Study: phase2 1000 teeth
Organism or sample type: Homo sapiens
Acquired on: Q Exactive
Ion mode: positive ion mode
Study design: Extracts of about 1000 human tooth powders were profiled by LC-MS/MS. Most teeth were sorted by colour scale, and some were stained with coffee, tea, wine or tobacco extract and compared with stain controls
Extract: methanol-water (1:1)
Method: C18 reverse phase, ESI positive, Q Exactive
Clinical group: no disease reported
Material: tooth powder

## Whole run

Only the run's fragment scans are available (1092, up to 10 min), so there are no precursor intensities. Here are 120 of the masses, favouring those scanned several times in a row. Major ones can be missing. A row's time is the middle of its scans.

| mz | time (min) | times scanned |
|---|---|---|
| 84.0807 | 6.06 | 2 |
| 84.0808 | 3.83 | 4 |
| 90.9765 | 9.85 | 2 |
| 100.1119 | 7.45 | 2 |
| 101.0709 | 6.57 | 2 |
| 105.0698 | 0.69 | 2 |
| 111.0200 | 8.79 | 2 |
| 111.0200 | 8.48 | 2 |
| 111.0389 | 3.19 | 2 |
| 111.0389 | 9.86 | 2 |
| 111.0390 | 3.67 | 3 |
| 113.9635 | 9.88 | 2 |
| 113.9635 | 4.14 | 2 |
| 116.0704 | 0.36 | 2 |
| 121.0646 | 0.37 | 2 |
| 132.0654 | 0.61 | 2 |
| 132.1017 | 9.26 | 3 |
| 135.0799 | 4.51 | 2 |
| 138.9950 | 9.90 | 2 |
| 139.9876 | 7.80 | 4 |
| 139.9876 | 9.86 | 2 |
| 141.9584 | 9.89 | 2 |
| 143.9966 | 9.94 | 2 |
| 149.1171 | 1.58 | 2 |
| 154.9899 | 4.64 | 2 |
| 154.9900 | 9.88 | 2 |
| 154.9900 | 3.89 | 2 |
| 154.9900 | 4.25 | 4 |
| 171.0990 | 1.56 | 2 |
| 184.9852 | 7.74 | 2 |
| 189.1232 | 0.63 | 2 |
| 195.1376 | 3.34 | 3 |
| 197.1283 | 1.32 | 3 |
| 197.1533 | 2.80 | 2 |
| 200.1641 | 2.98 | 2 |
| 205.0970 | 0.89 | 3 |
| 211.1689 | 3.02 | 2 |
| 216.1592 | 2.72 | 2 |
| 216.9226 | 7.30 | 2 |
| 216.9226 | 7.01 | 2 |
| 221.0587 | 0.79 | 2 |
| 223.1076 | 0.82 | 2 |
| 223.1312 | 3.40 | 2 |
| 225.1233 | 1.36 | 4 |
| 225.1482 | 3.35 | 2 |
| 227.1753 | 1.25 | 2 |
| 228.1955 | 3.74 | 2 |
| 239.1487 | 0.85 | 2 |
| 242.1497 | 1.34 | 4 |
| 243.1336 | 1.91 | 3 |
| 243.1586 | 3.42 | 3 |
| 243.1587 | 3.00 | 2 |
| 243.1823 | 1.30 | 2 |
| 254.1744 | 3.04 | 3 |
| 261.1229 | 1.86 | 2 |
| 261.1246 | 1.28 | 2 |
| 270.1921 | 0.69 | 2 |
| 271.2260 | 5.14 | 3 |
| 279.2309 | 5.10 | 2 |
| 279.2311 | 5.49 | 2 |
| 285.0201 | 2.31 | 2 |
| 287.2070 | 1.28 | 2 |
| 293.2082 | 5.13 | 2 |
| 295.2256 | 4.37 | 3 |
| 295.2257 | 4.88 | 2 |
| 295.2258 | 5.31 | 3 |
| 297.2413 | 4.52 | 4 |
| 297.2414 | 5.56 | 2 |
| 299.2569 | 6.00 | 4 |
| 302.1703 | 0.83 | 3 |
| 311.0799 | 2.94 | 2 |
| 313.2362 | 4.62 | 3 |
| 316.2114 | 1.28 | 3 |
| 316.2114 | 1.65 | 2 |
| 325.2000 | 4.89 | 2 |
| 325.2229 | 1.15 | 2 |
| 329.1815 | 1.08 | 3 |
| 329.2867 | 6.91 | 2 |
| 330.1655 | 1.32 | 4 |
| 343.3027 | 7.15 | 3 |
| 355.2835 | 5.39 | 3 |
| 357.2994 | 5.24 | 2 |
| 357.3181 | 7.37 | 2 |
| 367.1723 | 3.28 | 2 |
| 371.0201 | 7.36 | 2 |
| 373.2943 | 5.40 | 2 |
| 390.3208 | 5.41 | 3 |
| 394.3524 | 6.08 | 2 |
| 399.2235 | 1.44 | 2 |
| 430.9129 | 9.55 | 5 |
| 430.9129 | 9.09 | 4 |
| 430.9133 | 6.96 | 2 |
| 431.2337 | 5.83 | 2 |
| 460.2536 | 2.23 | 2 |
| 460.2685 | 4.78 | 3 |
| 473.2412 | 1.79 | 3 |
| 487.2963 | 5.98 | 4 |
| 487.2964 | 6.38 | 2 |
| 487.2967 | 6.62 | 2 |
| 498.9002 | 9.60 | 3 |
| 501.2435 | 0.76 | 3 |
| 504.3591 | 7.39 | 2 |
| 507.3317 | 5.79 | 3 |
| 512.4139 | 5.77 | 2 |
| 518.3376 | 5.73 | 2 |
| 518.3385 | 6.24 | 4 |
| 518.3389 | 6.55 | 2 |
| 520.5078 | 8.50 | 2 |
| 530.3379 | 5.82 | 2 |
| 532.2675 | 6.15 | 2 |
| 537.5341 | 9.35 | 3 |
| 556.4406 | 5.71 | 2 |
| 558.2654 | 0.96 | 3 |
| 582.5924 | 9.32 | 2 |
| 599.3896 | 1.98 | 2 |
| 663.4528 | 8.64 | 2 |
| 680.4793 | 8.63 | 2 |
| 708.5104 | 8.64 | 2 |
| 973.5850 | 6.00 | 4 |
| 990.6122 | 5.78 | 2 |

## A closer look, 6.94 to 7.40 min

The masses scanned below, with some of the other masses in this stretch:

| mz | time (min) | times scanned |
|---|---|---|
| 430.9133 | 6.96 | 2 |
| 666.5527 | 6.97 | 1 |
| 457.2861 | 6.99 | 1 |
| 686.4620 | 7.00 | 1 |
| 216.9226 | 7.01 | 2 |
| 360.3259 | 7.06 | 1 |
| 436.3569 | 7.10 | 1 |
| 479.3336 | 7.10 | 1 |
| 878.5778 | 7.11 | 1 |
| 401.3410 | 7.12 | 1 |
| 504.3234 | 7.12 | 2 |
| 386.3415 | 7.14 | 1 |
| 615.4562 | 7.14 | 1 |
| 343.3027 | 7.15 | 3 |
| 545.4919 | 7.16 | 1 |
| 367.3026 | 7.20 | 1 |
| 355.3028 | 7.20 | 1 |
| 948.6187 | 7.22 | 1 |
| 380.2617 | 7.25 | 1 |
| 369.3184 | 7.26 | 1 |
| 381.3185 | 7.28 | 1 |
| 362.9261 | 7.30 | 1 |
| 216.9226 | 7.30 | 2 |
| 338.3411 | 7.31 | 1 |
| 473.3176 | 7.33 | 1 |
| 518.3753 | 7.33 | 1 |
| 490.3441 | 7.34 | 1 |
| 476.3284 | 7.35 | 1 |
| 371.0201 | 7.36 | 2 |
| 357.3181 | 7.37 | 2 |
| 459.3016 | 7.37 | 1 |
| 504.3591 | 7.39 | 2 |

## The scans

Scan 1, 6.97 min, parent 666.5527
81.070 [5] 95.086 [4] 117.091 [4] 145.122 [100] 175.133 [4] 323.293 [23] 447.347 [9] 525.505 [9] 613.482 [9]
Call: By mass alone: 145.122 C8H17O2+, 81.070 C6H9+.

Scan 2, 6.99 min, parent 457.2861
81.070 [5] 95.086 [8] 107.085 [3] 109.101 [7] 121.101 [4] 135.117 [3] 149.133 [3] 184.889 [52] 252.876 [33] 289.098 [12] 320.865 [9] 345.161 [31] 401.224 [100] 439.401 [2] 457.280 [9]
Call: Tentative composition C28H42O3P+. This scan alone may not settle the call. Estimated probability 0.68.
Peak formulas, by exact mass:
  m/z 81.070 C6H9+
  m/z 95.086 C7H11+
  m/z 109.101 C8H13+
  m/z 289.098 C16H18O3P+
  m/z 345.161 C20H26O3P+
  m/z 401.224 C24H34O3P+ (C4H8 lost)
Candidates for C28H41O3P [M+H]+, with the chance of each:
  CC(C)(C)c1cc(C(C)(C)C)c2op(O)oc3c(C(C)(C)C)cc(C(C)(C)C)cc3c2c1 (17%)
  other (83%)

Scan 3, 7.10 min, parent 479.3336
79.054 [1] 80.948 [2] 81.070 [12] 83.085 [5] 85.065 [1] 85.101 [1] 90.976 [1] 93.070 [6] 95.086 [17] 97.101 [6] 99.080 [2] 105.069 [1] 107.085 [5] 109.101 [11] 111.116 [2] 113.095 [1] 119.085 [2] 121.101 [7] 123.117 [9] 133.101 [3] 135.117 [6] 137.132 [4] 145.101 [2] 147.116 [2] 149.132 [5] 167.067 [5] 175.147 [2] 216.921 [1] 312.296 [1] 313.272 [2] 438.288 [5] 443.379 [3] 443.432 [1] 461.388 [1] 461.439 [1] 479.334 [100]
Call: By mass alone: 149.132 C11H17+, 147.116 C11H15+, 145.101 C11H13+, 137.132 C10H17+, 135.117 C10H15+, 133.101 C10H13+, 123.117 C9H15+, 121.101 C9H13+, 119.085 C9H11+, 111.116 C8H15+, 109.101 C8H13+, 107.085 C8H11+, 105.069 C8H9+, 97.101 C7H13+, 95.086 C7H11+, 93.070 C7H9+, 85.101 C6H13+, 85.065 C5H9O+, 83.085 C6H11+, 81.070 C6H9+, 79.054 C6H7+. Formula candidates: C26H48NaO6+ 0.15; C28H47O6+ 0.09. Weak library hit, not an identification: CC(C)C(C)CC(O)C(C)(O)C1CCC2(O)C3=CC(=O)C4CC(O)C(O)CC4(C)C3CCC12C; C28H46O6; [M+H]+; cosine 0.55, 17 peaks.

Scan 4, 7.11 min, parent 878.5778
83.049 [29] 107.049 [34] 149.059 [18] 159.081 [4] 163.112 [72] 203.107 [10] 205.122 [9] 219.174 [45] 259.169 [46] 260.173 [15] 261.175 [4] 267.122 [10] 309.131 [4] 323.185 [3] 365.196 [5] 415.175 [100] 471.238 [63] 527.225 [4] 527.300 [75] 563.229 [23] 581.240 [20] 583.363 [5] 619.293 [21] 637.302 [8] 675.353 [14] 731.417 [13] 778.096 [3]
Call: C52H80NO10+; most likely C52H76O10 as [M+NH4]+. No structure assigned. Estimated probability 0.74. Class: Benzene and substituted derivatives.
Peak formulas, by exact mass:
  m/z 83.049 C5H7O+
  m/z 107.049 C7H7O+
  m/z 149.059 C9H9O2+
  m/z 159.081 C11H11O+
  m/z 163.112 C11H15O+
  m/z 203.107 C13H15O2+
  m/z 205.122 C13H17O2+
  m/z 219.174 C15H23O+
  m/z 259.169 C17H23O2+
  m/z 267.122 C14H19O5+
  m/z 365.196 C20H29O6+
  m/z 415.175 C23H27O7+
  m/z 471.238 C27H35O7+
  m/z 527.300 C31H43O7+
  m/z 581.240 C32H37O10+
  m/z 583.363 C35H51O7+
  m/z 637.302 C36H45O10+

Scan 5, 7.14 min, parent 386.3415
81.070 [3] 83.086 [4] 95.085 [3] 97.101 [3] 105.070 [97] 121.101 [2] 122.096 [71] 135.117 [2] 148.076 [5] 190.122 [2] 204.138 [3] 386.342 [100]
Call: Tentatively the lipid FA 18:1 amide of phenethylamine (C26H43NO, [M+H]+). Estimated probability 0.54.
Peak formulas, by exact mass:
  m/z 83.086 C6H11+
  m/z 105.070 C8H9+
  m/z 122.096 C8H12N+
  m/z 148.076 C9H10NO+
  m/z 386.342 precursor

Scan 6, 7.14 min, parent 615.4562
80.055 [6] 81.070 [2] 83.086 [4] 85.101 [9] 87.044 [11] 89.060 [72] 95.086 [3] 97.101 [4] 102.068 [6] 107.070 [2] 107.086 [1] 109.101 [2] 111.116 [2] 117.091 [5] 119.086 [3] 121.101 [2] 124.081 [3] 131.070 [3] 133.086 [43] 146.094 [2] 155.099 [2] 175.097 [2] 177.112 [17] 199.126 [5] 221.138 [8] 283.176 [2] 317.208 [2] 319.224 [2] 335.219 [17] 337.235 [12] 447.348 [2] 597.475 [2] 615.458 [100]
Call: Tentative composition C36H64NaO6+. This scan alone may not settle the call. Estimated probability 0.84.
Peak formulas, by exact mass:
  m/z 83.086 C6H11+
  m/z 85.101 C6H13+
  m/z 87.044 C4H7O2+
  m/z 97.101 C7H13+
  m/z 117.091 C6H13O2+
  m/z 119.086 C9H11+
  m/z 131.070 C6H11O3+
  m/z 335.219 C18H32NaO4+
  m/z 337.235 C18H34NaO4+
  m/z 615.458 precursor

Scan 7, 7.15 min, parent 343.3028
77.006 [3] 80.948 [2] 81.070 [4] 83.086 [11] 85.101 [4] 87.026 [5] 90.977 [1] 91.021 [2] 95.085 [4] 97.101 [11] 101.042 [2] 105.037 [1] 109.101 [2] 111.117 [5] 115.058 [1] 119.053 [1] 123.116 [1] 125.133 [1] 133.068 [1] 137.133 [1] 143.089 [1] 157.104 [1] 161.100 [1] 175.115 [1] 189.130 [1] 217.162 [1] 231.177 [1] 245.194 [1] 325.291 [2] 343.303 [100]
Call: By mass alone: 137.133 C10H17+, 125.133 C9H17+, 123.116 C9H15+, 111.117 C8H15+, 109.101 C8H13+, 97.101 C7H13+, 95.085 C7H11+, 85.101 C6H13+, 83.086 C6H11+, 81.070 C6H9+. Formula candidates: C21H43OS+ 0.40.

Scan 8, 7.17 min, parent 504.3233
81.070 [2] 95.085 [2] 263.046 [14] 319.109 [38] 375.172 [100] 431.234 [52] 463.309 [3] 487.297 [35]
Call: [M+NH4]+ of C29H43O4P; best candidate, uncertain: CC(C)(C)c1cc2c(c(C(C)(C)C)c1)OP(=O)(O)Oc1c(cc(C(C)(C)C)cc1C(C)(C)C)C2. Estimated probability 0.63.
Peak formulas, by exact mass:
  m/z 263.046 C13H12O4P+
  m/z 319.109 C17H20O4P+
  m/z 375.172 C21H28O4P+
  m/z 431.234 C25H36O4P+ (C4H11N lost)
  m/z 487.297 C29H44O4P+ (NH3 lost)
Candidates for C29H43O4P [M+NH4]+, with the chance of each:
  CC(C)(C)c1cc2c(c(C(C)(C)C)c1)OP(=O)(O)Oc1c(cc(C(C)(C)C)cc1C(C)(C)C)C2 (63%)
  other (37%)

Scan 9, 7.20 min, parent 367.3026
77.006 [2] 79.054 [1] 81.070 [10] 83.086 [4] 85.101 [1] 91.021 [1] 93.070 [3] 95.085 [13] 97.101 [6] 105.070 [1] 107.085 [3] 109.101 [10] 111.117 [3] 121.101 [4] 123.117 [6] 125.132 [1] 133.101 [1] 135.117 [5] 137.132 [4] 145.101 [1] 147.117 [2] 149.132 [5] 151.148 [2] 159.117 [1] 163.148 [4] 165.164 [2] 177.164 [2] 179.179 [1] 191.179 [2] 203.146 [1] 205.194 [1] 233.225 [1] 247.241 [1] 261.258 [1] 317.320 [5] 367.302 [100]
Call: By mass alone: 165.164 C12H21+, 163.148 C12H19+, 159.117 C12H15+, 151.148 C11H19+, 149.132 C11H17+, 147.117 C11H15+, 145.101 C11H13+, 137.132 C10H17+, 135.117 C10H15+, 133.101 C10H13+, 125.132 C9H17+, 123.117 C9H15+, 121.101 C9H13+, 111.117 C8H15+, 109.101 C8H13+, 107.085 C8H11+, 105.070 C8H9+, 97.101 C7H13+, 95.085 C7H11+, 93.070 C7H9+, 85.101 C6H13+, 83.086 C6H11+, 81.070 C6H9+, 79.054 C6H7+. Formula candidates: C23H43OS+ 0.42.

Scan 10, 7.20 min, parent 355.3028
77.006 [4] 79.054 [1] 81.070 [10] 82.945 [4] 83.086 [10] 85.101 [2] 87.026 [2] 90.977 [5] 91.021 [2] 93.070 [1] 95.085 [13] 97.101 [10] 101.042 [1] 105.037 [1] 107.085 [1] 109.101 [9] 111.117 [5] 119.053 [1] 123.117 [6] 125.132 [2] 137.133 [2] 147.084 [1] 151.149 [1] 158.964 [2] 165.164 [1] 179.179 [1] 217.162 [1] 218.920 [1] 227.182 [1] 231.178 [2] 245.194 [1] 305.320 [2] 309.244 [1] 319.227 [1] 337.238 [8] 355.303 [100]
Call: By mass alone: 151.149 C11H19+, 137.133 C10H17+, 125.132 C9H17+, 123.117 C9H15+, 111.117 C8H15+, 109.101 C8H13+, 107.085 C8H11+, 97.101 C7H13+, 95.085 C7H11+, 93.070 C7H9+, 85.101 C6H13+, 83.086 C6H11+, 81.070 C6H9+, 79.054 C6H7+. Formula candidates: C22H43OS+ 0.10.

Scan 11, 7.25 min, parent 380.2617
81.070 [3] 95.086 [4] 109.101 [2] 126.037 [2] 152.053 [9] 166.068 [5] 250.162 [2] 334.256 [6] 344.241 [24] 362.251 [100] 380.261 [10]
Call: Tentative composition C22H38NO2S+. Estimated probability 0.71.
Peak formulas, by exact mass:
  m/z 152.053 C8H10NS+
  m/z 166.068 C9H12NS+
  m/z 334.256 C21H36NS+ (CH2O2 lost)
  m/z 344.241 C22H34NS+ (2 H2O lost)
  m/z 362.251 C22H36NOS+ (H2O lost)
  m/z 380.261 precursor

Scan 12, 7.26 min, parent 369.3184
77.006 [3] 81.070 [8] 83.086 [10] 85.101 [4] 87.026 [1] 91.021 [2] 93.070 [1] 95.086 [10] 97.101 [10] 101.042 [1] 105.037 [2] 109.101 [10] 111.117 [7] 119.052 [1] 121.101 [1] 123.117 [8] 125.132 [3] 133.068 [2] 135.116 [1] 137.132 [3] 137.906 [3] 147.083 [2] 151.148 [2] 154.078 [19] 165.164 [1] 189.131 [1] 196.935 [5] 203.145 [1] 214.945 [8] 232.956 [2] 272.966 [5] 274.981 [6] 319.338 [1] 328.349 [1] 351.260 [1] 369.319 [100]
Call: Tentative composition C22H42NO3+. What was isolated is the M+1 isotope of that ion. Estimated probability 0.69.

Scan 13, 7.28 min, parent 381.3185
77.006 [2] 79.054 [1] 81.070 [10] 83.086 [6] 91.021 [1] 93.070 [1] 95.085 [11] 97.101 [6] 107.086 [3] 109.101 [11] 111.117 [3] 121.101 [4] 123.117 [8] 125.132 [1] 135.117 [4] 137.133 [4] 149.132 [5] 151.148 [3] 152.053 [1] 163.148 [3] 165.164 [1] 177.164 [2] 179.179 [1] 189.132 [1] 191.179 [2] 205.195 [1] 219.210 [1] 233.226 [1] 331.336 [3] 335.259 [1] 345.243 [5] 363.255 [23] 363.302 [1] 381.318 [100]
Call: By mass alone: 163.148 C12H19+, 151.148 C11H19+, 149.132 C11H17+, 137.133 C10H17+, 135.117 C10H15+, 123.117 C9H15+, 121.101 C9H13+, 111.117 C8H15+, 109.101 C8H13+, 107.086 C8H11+, 97.101 C7H13+, 95.085 C7H11+, 93.070 C7H9+, 83.086 C6H11+, 81.070 C6H9+.

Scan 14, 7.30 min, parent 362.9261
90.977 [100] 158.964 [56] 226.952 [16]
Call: Reads as salt cluster ion. Estimated probability 0.94.

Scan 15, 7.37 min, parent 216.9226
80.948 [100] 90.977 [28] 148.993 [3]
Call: Probably not a sample metabolite as such: salt cluster ion, C2H2O4ClNa4+. Estimated probability 0.97.

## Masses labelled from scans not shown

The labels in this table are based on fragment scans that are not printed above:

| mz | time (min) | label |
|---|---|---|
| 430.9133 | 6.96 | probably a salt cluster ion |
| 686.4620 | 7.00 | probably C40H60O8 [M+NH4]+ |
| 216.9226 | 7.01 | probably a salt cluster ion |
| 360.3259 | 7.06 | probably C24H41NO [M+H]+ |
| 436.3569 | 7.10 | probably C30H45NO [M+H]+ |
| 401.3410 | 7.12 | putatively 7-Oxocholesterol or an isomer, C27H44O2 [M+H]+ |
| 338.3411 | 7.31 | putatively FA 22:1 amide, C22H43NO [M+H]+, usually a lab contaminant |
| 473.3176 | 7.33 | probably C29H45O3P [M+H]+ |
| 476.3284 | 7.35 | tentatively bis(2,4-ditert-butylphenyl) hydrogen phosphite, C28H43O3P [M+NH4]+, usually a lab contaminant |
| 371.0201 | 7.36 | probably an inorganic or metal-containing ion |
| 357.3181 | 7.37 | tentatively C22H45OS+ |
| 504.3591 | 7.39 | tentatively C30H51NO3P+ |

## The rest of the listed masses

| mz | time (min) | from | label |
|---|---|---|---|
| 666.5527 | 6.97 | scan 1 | unlabelled |
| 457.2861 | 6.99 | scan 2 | tentatively C28H42O3P+ |
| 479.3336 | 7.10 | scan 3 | unlabelled |
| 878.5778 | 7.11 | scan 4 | probably C52H76O10 [M+NH4]+ |
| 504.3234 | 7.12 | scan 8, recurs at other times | tentatively CC(C)(C)c1cc2c(c(C(C)(C)C)c1)OP(=O)(O)Oc1c(cc(C(C)(C)C)cc1C(C)(C)C)C2, C29H43O4P [M+NH4]+, usually a lab contaminant (perhaps background, or a peak's tail) |
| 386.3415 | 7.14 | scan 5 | tentatively FA 18:1 amide of phenethylamine, C26H43NO [M+H]+ |
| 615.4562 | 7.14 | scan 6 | tentatively C36H64NaO6+ |
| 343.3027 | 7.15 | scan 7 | unlabelled |
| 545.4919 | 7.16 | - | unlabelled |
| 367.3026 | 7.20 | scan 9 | unlabelled |
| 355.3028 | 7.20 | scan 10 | unlabelled |
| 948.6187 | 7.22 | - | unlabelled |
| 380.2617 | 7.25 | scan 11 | tentatively C22H38NO2S+ |
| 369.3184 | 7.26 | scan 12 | perhaps an isotope peak of C22H42NO3+ |
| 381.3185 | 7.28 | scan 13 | unlabelled |
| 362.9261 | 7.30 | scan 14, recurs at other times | probably a salt cluster ion (perhaps background, or a peak's tail) |
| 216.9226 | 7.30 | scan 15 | probably a salt cluster ion |
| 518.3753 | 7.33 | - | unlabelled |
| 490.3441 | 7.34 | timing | probably [M+NH4]+ of the molecule that gives 473.3176 (C29H45O3P) |
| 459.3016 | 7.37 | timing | probably [M+H]+ of the molecule that gives 476.3284 (C28H43O3P), usually a lab contaminant |

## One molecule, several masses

- At 7.33 min, 2 masses probably come from one molecule, C29H45O3P: 473.3176 [M+H]+ and 490.3441 [M+NH4]+.
- At 7.35 min, 2 masses probably come from one molecule, tentatively bis(2,4-ditert-butylphenyl) hydrogen phosphite (C28H43O3P), usually a lab contaminant: 476.3284 [M+NH4]+ and 459.3016 [M+H]+.